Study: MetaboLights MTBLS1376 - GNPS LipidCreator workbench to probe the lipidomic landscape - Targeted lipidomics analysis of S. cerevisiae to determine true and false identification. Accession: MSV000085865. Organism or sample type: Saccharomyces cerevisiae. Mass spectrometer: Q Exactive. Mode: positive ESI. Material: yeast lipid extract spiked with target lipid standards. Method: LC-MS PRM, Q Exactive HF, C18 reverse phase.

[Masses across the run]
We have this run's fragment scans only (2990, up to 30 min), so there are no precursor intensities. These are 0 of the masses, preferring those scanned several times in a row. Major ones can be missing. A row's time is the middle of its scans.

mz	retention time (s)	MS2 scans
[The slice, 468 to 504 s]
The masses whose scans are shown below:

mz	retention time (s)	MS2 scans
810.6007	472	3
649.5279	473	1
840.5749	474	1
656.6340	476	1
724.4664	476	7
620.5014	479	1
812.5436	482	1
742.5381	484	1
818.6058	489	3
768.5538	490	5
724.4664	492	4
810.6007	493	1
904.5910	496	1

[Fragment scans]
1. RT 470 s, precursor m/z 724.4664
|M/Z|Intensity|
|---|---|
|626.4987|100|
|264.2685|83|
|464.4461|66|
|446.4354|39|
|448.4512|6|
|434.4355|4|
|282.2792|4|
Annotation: Probably SHexCer 30:1;O2, C36H69NO11S, as [M+H]+. Confidence 0.76.
Fragment ions:
626.4987: C36H68NO7+ (loss of H2O4S)
464.4461: C30H58NO2+
448.4512: C30H58NO+
446.4354: C30H56NO+
434.4355: C29H56NO+
282.2792: C18H36NO+
264.2685: C18H34N+

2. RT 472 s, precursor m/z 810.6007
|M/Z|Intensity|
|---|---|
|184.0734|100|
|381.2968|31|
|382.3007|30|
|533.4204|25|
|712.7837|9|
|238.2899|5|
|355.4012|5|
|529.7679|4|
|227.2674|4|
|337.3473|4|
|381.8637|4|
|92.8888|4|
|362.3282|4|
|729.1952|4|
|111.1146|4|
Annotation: Fragments are those of a phosphatidylcholine. Mass fits PC 38:4, C46H84NO8P, as [M+H]+. Only the total of carbons and double bonds is known.
Fragment ions:
533.4204: C33H57O5+
337.3473: C23H45O+
184.0734: C5H15NO4P+

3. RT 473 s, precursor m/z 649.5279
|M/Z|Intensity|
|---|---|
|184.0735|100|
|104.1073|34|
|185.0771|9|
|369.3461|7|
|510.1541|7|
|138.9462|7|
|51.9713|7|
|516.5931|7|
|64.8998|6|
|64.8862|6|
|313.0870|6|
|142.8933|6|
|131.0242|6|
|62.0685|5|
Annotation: Lipid: SM 30:0;O2 (C35H73N2O6P, [M+H]+). Sum composition; the individual chains are not resolved.
Fragment ions:
184.0735: C5H15NO4P+
104.1073: C5H14NO+

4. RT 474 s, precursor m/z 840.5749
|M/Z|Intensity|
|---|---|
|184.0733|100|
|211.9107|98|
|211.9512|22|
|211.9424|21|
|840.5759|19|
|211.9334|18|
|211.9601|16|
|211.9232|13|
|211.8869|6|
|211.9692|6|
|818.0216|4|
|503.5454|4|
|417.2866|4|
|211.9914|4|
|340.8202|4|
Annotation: Ion formula probably C46H83NO10P+. Some main peaks are unassigned, so the spectrum may be mixed.

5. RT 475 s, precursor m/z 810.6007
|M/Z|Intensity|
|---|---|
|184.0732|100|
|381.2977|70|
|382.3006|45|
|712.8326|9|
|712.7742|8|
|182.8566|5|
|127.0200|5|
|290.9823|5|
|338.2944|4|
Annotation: phosphatidylcholine; PC 38:4; C46H84NO8P; [M+H]+. Only the total of carbons and double bonds is known.
Fragment ions:
184.0732: C5H15NO4P+

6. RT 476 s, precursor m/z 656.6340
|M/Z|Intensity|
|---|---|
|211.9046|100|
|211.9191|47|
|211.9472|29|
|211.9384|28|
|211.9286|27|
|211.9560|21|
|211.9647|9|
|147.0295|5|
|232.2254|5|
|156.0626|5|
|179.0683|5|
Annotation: Reads as inorganic or metal-containing ion. Confidence 0.80.

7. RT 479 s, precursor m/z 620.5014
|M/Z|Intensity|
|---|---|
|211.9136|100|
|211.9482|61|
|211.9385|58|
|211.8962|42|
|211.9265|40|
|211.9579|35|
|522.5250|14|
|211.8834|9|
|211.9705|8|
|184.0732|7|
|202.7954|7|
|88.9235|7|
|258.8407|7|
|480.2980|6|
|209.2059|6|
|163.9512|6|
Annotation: Ion formula probably C34H71NO6P+. Some main peaks are unassigned, so the spectrum may be mixed.

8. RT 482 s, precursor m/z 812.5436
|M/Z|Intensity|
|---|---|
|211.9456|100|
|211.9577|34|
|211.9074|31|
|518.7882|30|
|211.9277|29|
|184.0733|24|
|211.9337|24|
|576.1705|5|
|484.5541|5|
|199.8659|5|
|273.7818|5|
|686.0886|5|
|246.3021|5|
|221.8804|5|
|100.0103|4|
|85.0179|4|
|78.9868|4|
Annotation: Ion formula probably C44H79NO10P+. This scan alone may not settle the call. Some main peaks are unassigned, so the spectrum may be mixed.

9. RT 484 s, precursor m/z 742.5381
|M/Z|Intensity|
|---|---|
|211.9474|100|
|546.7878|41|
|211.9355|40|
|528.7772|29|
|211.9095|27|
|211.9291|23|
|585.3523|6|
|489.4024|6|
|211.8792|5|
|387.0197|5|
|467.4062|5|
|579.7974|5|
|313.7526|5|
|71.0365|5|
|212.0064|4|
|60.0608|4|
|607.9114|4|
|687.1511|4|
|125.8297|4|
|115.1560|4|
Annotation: Ion formula probably C41H77NO8P+. This scan alone may not settle the call. Some main peaks are unassigned, so the spectrum may be mixed.

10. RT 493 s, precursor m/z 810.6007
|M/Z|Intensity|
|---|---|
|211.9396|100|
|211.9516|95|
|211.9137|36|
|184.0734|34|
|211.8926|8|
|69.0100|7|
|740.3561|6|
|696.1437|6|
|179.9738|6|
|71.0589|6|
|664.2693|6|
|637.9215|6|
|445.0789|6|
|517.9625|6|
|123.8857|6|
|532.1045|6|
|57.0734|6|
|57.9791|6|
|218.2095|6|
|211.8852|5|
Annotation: Composition C46H85NO8P+; not identified further. Some main peaks are unassigned, so the spectrum may be mixed.

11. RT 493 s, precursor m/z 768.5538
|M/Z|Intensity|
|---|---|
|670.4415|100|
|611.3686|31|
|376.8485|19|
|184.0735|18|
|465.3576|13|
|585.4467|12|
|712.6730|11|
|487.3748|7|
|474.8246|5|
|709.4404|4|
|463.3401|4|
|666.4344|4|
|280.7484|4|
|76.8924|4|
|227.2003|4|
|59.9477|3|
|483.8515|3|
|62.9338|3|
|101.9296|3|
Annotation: Ion formula probably C43H79NO8P+. This scan alone may not settle the call.

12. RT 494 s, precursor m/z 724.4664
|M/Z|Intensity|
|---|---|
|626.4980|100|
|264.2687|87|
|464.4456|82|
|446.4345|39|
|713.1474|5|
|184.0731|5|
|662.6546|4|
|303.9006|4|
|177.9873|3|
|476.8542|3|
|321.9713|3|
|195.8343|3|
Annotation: Probably SHexCer 30:1;O2, C36H69NO11S, as [M+H]+. Confidence 0.76.
Fragment ions:
626.4980: C36H68NO7+ (loss of H2O4S)
464.4456: C30H58NO2+
264.2687: C18H34N+

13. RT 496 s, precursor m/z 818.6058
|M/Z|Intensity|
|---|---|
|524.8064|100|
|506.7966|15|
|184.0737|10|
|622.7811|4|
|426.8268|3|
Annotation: Ion formula probably C48H85NO7P+. This spectrum alone may not be enough to confirm it. Some main peaks are unassigned, so the spectrum may be mixed.

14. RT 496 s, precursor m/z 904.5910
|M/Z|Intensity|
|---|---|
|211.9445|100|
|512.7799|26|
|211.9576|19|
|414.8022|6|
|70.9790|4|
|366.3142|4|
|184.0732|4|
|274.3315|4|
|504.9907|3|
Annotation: Ion formula probably C47H87NO13P+.

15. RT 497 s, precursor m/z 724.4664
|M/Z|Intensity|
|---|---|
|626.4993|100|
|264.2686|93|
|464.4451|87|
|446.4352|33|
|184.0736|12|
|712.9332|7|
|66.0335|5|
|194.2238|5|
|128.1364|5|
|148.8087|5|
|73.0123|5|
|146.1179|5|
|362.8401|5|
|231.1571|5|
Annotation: Probably SHexCer 30:1;O2, C36H69NO11S, as [M+H]+. Confidence 0.75.
Fragment ions:
626.4993: C36H68NO7+ (loss of H2O4S)
446.4352: C30H56NO+
264.2686: C18H34N+
146.1179: C7H16NO2+
66.0335: C4H4N+

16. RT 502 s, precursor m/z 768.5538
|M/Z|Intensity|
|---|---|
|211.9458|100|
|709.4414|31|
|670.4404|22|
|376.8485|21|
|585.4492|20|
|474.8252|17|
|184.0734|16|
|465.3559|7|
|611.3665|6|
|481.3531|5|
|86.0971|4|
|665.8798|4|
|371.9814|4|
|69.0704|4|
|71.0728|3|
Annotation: Ion formula probably C43H79NO8P+. Some main peaks are unassigned, so the spectrum may be mixed.

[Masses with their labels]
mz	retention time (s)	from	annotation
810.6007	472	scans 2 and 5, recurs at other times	PC 38:4, C46H84NO8P [M+H]+ (perhaps background, or a peak's tail)
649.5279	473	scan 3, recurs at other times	SM 30:0;O2, C35H73N2O6P [M+H]+ (perhaps background, or a peak's tail)
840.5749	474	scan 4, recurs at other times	tentatively C46H83NO10P+ (the spectrum may be mixed) (perhaps background, or a peak's tail)
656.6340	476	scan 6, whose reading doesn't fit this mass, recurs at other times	unknown (perhaps background, or a peak's tail)
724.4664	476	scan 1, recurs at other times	likely SHexCer 30:1;O2, C36H69NO11S [M+H]+ (perhaps background, or a peak's tail)
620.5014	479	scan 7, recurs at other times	tentatively C34H71NO6P+ (the spectrum may be mixed) (perhaps background, or a peak's tail)
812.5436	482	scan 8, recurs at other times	tentatively C44H79NO10P+ (the spectrum may be mixed) (perhaps background, or a peak's tail)
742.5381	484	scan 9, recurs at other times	tentatively C41H77NO8P+ (the spectrum may be mixed) (perhaps background, or a peak's tail)
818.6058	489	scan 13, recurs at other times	tentatively C48H85NO7P+ (the spectrum may be mixed) (perhaps background, or a peak's tail)
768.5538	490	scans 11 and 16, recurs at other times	tentatively C43H79NO8P+ (perhaps background, or a peak's tail)
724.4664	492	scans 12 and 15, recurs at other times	likely SHexCer 30:1;O2, C36H69NO11S [M+H]+ (perhaps background, or a peak's tail)
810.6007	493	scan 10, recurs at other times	probably C46H85NO8P+ (the spectrum may be mixed) (perhaps background, or a peak's tail)
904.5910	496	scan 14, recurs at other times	tentatively C47H87NO13P+ (perhaps background, or a peak's tail)